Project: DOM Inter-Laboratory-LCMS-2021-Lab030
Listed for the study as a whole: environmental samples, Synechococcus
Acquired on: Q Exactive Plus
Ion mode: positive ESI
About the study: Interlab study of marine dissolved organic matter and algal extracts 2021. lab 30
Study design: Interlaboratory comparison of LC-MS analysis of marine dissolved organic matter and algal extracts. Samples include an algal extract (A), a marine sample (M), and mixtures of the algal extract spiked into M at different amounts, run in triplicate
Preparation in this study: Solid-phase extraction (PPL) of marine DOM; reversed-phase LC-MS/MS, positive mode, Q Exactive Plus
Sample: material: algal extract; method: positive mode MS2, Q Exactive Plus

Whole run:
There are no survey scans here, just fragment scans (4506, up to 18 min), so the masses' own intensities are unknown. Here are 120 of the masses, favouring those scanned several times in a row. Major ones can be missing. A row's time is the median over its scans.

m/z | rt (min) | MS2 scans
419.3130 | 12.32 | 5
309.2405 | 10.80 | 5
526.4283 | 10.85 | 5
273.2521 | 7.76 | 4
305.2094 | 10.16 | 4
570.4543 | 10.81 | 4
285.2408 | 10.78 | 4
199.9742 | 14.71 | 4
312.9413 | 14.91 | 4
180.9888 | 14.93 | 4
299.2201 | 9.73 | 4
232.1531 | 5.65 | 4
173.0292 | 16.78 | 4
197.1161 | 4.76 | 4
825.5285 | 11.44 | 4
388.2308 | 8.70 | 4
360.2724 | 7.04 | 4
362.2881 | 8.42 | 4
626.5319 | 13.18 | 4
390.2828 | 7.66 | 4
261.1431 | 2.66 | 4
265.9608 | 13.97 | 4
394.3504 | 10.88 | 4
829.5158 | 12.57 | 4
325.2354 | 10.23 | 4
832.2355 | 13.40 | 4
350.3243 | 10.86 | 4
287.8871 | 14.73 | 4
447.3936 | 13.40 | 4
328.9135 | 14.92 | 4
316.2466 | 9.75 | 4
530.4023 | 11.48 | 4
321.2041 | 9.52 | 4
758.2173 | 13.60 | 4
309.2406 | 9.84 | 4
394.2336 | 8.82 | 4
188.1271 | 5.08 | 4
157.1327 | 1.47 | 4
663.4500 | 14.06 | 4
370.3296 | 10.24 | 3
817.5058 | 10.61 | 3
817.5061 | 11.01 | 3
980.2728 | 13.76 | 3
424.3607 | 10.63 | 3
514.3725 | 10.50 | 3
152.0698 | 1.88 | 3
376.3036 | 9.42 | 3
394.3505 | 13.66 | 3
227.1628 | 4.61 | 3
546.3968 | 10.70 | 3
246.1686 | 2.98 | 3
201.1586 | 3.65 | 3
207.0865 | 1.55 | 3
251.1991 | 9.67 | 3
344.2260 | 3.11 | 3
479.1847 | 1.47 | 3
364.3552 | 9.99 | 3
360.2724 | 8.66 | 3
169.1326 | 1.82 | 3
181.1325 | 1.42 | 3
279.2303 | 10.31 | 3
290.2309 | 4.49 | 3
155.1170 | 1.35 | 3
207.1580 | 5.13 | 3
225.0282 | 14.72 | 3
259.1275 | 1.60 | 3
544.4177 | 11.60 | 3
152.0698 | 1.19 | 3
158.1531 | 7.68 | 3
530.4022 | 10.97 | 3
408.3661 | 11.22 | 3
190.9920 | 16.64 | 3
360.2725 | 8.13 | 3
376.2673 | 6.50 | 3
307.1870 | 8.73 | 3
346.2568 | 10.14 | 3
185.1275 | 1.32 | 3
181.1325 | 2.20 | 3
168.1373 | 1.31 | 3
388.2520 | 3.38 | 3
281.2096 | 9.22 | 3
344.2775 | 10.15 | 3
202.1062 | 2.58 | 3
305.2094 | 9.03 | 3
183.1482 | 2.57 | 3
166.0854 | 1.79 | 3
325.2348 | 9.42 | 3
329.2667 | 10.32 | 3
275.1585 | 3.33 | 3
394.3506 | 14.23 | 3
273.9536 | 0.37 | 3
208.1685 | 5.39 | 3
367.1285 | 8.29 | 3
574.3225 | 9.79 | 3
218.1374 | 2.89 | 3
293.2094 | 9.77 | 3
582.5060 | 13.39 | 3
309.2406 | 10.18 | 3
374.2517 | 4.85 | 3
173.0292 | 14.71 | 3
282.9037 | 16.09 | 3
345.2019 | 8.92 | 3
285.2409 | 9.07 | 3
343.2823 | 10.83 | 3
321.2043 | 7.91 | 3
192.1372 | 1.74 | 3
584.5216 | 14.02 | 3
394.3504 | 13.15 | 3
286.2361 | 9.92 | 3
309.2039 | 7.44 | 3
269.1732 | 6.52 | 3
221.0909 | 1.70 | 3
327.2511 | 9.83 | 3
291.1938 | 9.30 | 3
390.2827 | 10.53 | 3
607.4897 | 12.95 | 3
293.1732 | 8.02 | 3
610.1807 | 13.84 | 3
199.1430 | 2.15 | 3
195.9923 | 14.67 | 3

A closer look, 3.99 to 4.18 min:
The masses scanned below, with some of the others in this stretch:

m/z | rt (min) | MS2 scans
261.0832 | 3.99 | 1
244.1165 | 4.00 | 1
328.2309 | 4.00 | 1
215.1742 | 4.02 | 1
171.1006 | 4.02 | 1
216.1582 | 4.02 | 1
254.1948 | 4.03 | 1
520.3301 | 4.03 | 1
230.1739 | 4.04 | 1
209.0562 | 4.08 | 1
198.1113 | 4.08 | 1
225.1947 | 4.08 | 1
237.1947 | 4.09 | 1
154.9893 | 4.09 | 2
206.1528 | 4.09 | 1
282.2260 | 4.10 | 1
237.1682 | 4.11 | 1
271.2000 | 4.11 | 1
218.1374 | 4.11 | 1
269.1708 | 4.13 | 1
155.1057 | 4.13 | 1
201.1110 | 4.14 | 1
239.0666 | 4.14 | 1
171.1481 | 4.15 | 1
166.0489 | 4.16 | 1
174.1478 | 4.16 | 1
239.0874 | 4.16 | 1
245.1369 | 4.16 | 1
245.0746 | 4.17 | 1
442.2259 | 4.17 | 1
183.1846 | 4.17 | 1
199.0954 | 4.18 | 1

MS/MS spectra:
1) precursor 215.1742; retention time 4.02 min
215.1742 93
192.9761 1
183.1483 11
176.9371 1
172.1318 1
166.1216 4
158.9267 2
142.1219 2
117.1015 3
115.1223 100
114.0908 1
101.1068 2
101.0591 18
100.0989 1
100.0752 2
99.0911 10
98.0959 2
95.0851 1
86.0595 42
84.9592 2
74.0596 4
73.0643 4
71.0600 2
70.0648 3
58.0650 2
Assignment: Ion C11H23N2O2+, likely [M+H]+ of C11H22N2O2; structure open. (p = 0.89).
Peaks:
  m/z 215.1742 C11H23N2O2+ (precursor)
  m/z 183.1483 C10H19N2O+ (CH4O lost)
  m/z 115.1223 C6H15N2+
  m/z 101.0591 C5H9O2+
  m/z 99.0911 C5H11N2+
  m/z 86.0595 C4H8NO+
  m/z 74.0596 C3H8NO+
  m/z 73.0643 C4H9O+

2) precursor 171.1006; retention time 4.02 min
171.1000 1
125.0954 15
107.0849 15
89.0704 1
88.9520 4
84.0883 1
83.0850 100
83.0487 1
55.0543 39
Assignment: Ion formula C9H15O3+; adduct and structure open. (p = 1.00).
Peaks:
  m/z 171.1000 C9H15O3+ (precursor)
  m/z 125.0954 C8H13O+ (CH2O2 lost)
  m/z 107.0849 C8H11+ (CH2O2 + H2O lost)
  m/z 83.0850 C6H11+ (C3H4O3 lost)
  m/z 55.0543 C4H7+

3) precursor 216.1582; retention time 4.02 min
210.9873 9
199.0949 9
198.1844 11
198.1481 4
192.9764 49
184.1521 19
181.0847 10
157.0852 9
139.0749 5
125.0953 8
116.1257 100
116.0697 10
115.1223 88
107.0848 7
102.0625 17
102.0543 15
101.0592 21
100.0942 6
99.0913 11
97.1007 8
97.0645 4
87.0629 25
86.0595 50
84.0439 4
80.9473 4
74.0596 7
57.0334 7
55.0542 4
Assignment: Ion formula probably C11H22NO3+.

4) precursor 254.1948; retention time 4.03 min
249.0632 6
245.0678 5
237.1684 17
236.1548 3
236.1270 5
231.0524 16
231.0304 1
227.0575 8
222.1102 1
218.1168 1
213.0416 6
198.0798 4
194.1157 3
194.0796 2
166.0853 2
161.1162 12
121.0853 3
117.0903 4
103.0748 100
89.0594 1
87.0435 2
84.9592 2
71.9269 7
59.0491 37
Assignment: Ion C11H28NO5+, likely [M+NH4]+ of C11H24O5; structure open. (p = 0.96).
Candidates for C11H24O5 [M+NH4]+, with the chance of each:
  1-[1-[2-(2-methoxyethoxy)ethoxy]propan-2-yloxy]propan-2-ol, COCCOCCOCC(C)OCC(C)O: 0.09
  COCCOCCCOCCOCCOC (in silico): 0.06
  COCCOCCOCC(C)OCCOC (in silico): 0.03
  not listed: 0.82
Peaks:
  m/z 237.1684 C11H25O5+ (NH3 lost)
  m/z 161.1162 C8H17O3+
  m/z 103.0748 C5H11O2+
  m/z 59.0491 C3H7O+

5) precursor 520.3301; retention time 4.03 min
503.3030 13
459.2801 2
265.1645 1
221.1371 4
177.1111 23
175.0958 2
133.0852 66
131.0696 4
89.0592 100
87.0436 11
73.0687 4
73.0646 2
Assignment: Putatively undecaethylene glycol (C22H46O12, [M+NH4]+): C(COCCOCCOCCOCCO)OCCOCCOCCOCCOCCOCCO.
Peaks:
  m/z 503.3030 C22H47O12+ (NH3 lost)
  m/z 221.1371 C10H21O5+ (piece *CCOCCOCCOCCOCCO)
  m/z 177.1111 C8H17O4+ (piece *CCOCCOCCOCCO)
  m/z 175.0958 C8H15O4+
  m/z 133.0852 C6H13O3+ (piece *CCOCCOCCO)
  m/z 131.0696 C6H11O3+
  m/z 89.0592 C4H9O2+ (piece *CCOCCO)
  m/z 87.0436 C4H7O2+
  m/z 73.0646 C4H9O+

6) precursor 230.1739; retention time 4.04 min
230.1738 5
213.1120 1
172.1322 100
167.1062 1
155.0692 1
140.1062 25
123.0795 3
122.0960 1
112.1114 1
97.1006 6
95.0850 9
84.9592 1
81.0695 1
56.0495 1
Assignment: Ion C12H24NO3+, likely [M+H]+ of C12H23NO3; structure open. (p = 0.90).
Peaks:
  m/z 230.1738 C12H24NO3+ (precursor)
  m/z 172.1322 C9H18NO2+ (C3H6O lost)
  m/z 140.1062 C8H14NO+ (C4H10O2 lost)
  m/z 97.1006 C7H13+
  m/z 95.0850 C7H11+

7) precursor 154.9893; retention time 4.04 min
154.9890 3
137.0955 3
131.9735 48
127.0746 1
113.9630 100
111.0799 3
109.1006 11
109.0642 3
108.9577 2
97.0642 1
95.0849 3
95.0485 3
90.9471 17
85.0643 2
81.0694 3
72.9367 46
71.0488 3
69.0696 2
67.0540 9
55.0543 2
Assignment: Reads as inorganic or metal-containing ion. (p = 0.80)

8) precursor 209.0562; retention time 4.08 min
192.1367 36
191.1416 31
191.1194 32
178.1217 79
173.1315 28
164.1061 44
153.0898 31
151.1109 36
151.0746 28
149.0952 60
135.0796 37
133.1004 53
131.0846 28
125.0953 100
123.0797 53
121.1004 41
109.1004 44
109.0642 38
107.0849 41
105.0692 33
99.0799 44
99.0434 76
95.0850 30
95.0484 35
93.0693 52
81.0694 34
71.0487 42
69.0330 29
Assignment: Ion C9H14KO3+, likely [M+K]+ of C9H14O3; structure open. This ion alone may not settle the call. (p = 0.70).
Peaks:
  m/z 153.0898 C9H13O2+ (HKO lost)
  m/z 151.0746 C9H11O2+
  m/z 135.0796 C9H11O+
  m/z 125.0953 C8H13O+ (CHKO2 lost)
  m/z 123.0797 C8H11O+ (CH3KO2 lost)
  m/z 109.1004 C8H13+ (CHKO3 lost)
  m/z 109.0642 C7H9O+ (C2H5KO2 lost)
  m/z 107.0849 C8H11+
  m/z 105.0692 C8H9+
  m/z 99.0799 C6H11O+
  m/z 99.0434 C5H7O2+
  m/z 95.0850 C7H11+
  m/z 95.0484 C6H7O+
  m/z 93.0693 C7H9+
  m/z 81.0694 C6H9+
  m/z 71.0487 C4H7O+
  m/z 69.0330 C4H5O+

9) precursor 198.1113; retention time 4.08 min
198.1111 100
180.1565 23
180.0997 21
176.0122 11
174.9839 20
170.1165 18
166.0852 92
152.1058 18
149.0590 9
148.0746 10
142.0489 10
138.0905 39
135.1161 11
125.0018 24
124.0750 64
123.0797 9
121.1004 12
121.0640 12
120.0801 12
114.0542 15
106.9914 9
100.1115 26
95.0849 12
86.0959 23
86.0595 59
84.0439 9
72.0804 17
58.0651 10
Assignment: Ion formula C10H16NO3+; adduct and structure open. (p = 1.00).
Peaks:
  m/z 198.1111 C10H16NO3+ (precursor)
  m/z 170.1165 C9H16NO2+ (CO lost)
  m/z 166.0852 C9H12NO2+ (CH4O lost)
  m/z 152.1058 C9H14NO+ (CH2O2 lost)
  m/z 149.0590 C9H9O2+
  m/z 148.0746 C9H10NO+
  m/z 142.0489 C6H8NO3+ (C4H8 lost)
  m/z 138.0905 C8H12NO+ (C2H4O2 lost)
  m/z 124.0750 C7H10NO+ (C3H6O2 lost)
  m/z 123.0797 C8H11O+ (C2H5NO2 lost)
  m/z 121.1004 C9H13+ (CH3NO3 lost)
  m/z 121.0640 C8H9O+ (C2H7NO2 lost)
  m/z 120.0801 C8H10N+ (C2H6O3 lost)
  m/z 114.0542 C5H8NO2+ (C5H8O lost)
  m/z 100.1115 C6H14N+ (C4H2O3 lost)
  m/z 95.0849 C7H11+
  m/z 86.0959 C5H12N+
  m/z 86.0595 C4H8NO+
  m/z 84.0439 C4H6NO+
  m/z 72.0804 C4H10N+
  m/z 58.0651 C3H8N+

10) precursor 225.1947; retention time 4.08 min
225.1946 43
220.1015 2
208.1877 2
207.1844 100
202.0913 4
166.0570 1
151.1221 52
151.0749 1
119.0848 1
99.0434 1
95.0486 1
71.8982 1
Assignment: Ion C13H25N2O+, likely [M+H]+ of C13H24N2O; structure open. (p = 0.77).
Peaks:
  m/z 225.1946 C13H25N2O+ (precursor)
  m/z 207.1844 C13H23N2+ (H2O lost)
  m/z 151.1221 C9H15N2+ (C4H10O lost)

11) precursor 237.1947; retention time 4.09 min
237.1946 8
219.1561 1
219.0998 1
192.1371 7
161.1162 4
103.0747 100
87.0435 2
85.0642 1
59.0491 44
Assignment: Fragments with one fitting formula: 59.0491 C3H7O+.

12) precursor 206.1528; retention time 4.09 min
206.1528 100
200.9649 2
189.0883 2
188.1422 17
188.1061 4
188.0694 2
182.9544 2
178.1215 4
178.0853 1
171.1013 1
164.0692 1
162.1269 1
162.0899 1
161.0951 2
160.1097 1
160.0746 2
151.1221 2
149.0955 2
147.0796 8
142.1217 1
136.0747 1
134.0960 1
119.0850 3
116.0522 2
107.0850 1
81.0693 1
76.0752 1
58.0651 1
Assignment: Ion C13H20NO+, likely [M+H]+ of C13H19NO; structure open. (p = 0.82).
Peaks:
  m/z 206.1528 C13H20NO+ (precursor)
  m/z 188.1422 C13H18N+ (H2O lost)
  m/z 178.1215 C11H16NO+ (C2H4 lost)
  m/z 162.1269 C11H16N+ (C2H4O lost)
  m/z 162.0899 C10H12NO+ (C3H8 lost)
  m/z 161.0951 C11H13O+ (C2H7N lost)
  m/z 149.0955 C10H13O+ (C3H7N lost)
  m/z 147.0796 C10H11O+ (C3H9N lost)
  m/z 142.1217 C8H16NO+ (C5H4 lost)
  m/z 136.0747 C8H10NO+ (C5H10 lost)
  m/z 134.0960 C9H12N+ (C4H8O lost)
  m/z 119.0850 C9H11+ (C4H9NO lost)
  m/z 107.0850 C8H11+ (C5H9NO lost)
  m/z 81.0693 C6H9+
  m/z 76.0752 C3H10NO+
  m/z 58.0651 C3H8N+

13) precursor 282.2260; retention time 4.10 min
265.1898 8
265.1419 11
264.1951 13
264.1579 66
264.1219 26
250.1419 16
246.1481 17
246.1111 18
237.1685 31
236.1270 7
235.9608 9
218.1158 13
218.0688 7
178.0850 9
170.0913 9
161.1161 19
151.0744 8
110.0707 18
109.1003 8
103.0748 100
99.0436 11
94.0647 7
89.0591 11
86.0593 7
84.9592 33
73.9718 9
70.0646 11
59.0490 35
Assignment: Precursor loses C2H7N to 237.1685. Fragments with one fitting formula: 109.1003 C8H13+, 94.0647 C6H8N+, 70.0646 C4H8N+, 59.0490 C3H7O+.

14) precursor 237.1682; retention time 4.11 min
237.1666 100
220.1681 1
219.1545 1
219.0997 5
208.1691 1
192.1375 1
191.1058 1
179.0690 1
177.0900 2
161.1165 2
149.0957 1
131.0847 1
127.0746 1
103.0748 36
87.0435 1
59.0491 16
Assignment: Appears at about the same time as scan 4, and the two masses fit one molecule, C11H24O5, as [M+NH4]+ there and [M+H]+ here. From this scan alone: Candidate ion formulas, none certain: C11H25O5+, score 0.93. The first would be C11H24O5 as [M+H]+. Under C11H25O5+: fragments: 161.1165 C8H17O3+, 103.0748 C5H11O2+, 59.0491 C3H7O+.

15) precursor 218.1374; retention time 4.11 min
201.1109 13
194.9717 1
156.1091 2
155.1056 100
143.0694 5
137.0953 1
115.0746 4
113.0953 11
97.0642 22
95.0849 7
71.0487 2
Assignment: Ion formula C10H20NO4+; adduct and structure open. (p = 1.00).
Peaks:
  m/z 201.1109 C10H17O4+ (NH3 lost)
  m/z 155.1056 C9H15O2+ (CH5NO2 lost)
  m/z 143.0694 C7H11O3+ (C3H9NO lost)
  m/z 115.0746 C6H11O2+
  m/z 113.0953 C7H13O+
  m/z 97.0642 C6H9O+
  m/z 95.0849 C7H11+

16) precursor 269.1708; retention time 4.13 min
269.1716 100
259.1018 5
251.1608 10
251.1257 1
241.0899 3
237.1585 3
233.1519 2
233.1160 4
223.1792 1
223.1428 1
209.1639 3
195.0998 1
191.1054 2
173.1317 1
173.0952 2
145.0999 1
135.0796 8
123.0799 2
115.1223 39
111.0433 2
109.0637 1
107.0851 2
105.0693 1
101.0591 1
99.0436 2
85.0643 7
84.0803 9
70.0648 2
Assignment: Precursor loses H2O to 251.1608. Candidate ion formulas, none certain: C11H21N6O2+, score 0.51. The first would be C11H20N6O2 as [M+H]+. Under C11H21N6O2+: assigned ions: 251.1608 C11H19N6O+, 115.1223 C6H15N2+, 111.0433 C6H7O2+, 99.0436 C5H7O2+, 85.0643 C5H9O+, 84.0803 C5H10N+, 70.0648 C4H8N+.

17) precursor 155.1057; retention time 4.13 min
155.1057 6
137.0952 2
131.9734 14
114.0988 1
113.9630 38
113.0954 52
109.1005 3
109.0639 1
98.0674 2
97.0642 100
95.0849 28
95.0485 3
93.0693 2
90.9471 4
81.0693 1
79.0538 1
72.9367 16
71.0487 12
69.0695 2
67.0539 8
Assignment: Ion C9H15O2+, likely [M+H]+ of C9H14O2; structure open. (p = 0.83).
Candidates for C9H14O2 [M+H]+, with the chance of each:
  non-7-ene-2,4-dione, CC=CCCC(=O)CC(C)=O: 0.19
  4-methyloct-3-ene-2,7-dione, CC(=O)C=C(C)CCC(C)=O: 0.11
  3-ethylideneheptane-2,6-dione, CC=C(CCC(C)=O)C(C)=O: 0.08
  not listed: 0.62
Peaks:
  m/z 155.1057 C9H15O2+ (precursor)
  m/z 113.0954 C7H13O+ (C2H2O lost)
  m/z 97.0642 C6H9O+ (C3H6O lost)
  m/z 95.0849 C7H11+ (C2H4O2 lost)
  m/z 71.0487 C4H7O+ (C5H8O lost)
  m/z 67.0539 C5H7+ (C4H8O2 lost)

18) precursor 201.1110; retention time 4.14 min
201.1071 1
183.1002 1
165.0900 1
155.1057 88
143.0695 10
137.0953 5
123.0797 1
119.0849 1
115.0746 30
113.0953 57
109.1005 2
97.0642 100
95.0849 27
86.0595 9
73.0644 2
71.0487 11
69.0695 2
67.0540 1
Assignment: Ion formula C10H17O4+; adduct and structure open. May be an in-source fragment. (p = 0.99).
Peaks:
  m/z 155.1057 C9H15O2+ (CH2O2 lost)
  m/z 143.0695 C7H11O3+ (C3H6O lost)
  m/z 137.0953 C9H13O+ (CH2O2 + H2O lost)
  m/z 115.0746 C6H11O2+ (C4H6O2 lost)
  m/z 113.0953 C7H13O+ (C3H4O3 lost)
  m/z 97.0642 C6H9O+
  m/z 95.0849 C7H11+
  m/z 71.0487 C4H7O+

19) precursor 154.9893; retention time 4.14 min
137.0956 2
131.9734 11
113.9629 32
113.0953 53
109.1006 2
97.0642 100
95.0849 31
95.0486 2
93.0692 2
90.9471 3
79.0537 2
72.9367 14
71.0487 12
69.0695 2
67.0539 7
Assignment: Probably not a sample metabolite as such: iron adduct ion, FeC4H7N2O+. A better scan would help confirm this. (p = 0.87)

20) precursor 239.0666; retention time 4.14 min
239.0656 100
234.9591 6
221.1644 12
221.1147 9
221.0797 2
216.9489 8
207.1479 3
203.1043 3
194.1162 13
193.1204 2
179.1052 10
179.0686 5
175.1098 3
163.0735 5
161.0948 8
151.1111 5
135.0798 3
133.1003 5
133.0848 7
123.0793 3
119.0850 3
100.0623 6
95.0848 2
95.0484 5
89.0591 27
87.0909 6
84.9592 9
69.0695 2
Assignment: Ion formula C10H16KO4+; adduct and structure open. This ion alone may not settle the call.

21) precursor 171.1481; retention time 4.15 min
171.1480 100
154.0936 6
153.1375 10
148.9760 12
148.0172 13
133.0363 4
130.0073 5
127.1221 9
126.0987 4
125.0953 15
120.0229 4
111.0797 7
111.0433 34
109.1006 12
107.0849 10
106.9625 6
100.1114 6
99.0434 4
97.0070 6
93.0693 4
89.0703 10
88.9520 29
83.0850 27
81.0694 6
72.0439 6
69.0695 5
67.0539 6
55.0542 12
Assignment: Ion formula probably C9H19N2O+. This spectrum alone may not be enough to confirm it. (p = 0.82).
Candidates for C9H18N2O [M+H]+, with the chance of each:
  3-Cyclohexyl-1,1-dimethylurea, CN(C)C(=O)NC1CCCCC1: 0.15
  not listed: 0.85
Peaks:
  m/z 171.1480 C9H19N2O+ (precursor)
  m/z 153.1375 C9H17N2+ (H2O lost)
  m/z 127.1221 C7H15N2+ (C2H4O lost)
  m/z 125.0953 C8H13O+ (CH6N2 lost)
  m/z 111.0797 C7H11O+ (C2H8N2 lost)
  m/z 109.1006 C8H13+ (CH6N2O lost)
  m/z 107.0849 C8H11+
  m/z 100.1114 C6H14N+ (C3H5NO lost)
  m/z 93.0693 C7H9+
  m/z 89.0703 C3H9N2O+ (C6H10 lost)
  m/z 83.0850 C6H11+ (C3H8N2O lost)
  m/z 81.0694 C6H9+ (C3H10N2O lost)
  m/z 72.0439 C3H6NO+ (C6H13N lost)
  m/z 69.0695 C5H9+
  m/z 67.0539 C5H7+
  m/z 55.0542 C4H7+

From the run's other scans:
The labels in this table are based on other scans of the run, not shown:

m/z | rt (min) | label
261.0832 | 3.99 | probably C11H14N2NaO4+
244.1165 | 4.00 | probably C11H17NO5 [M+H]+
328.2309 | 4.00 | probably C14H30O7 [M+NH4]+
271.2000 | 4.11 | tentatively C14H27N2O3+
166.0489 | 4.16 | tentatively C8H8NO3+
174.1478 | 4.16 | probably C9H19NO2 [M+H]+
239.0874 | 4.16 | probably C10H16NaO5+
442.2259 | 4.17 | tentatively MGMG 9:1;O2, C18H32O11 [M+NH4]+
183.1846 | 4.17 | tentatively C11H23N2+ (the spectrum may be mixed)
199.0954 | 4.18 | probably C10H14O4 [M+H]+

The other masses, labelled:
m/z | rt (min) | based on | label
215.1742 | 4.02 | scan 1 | probably C11H22N2O2 [M+H]+
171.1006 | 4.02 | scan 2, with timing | probably [M+H]+ of the molecule that gives 209.0562 (C9H14O3)
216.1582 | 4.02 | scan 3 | tentatively C11H22NO3+
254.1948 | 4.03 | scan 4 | probably C11H24O5 [M+NH4]+
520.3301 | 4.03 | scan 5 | putatively undecaethylene glycol, C22H46O12 [M+NH4]+, usually a lab contaminant
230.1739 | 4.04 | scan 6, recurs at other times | probably C12H23NO3 [M+H]+ (perhaps background, or a peak's tail)
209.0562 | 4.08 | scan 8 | probably C9H14O3 [M+K]+
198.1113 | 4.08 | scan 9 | C10H16NO3+
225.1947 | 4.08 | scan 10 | probably C13H24N2O [M+H]+
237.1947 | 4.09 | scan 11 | no label
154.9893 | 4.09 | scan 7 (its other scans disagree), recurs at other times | probably an inorganic or metal-containing ion (perhaps background, or a peak's tail)
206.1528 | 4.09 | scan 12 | probably C13H19NO [M+H]+
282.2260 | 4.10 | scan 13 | no label
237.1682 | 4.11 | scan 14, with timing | probably [M+H]+ of the molecule that gives 254.1948 (C11H24O5)
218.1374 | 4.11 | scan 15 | C10H20NO4+
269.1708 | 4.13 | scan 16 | no label
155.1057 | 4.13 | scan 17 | probably C9H14O2 [M+H]+
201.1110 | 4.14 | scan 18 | C10H17O4+
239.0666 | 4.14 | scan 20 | probably C10H16KO4+
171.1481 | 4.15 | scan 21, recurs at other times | tentatively C9H19N2O+ (perhaps background, or a peak's tail)
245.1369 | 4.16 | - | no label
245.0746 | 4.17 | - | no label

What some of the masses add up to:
- At 4.03 min, 2 masses probably come from one molecule, C11H24O5: 254.1948 [M+NH4]+ and 237.1682 [M+H]+.
- At 4.08 min, 2 masses probably come from one molecule, C9H14O3: 209.0562 [M+K]+ and 171.1006 [M+H]+.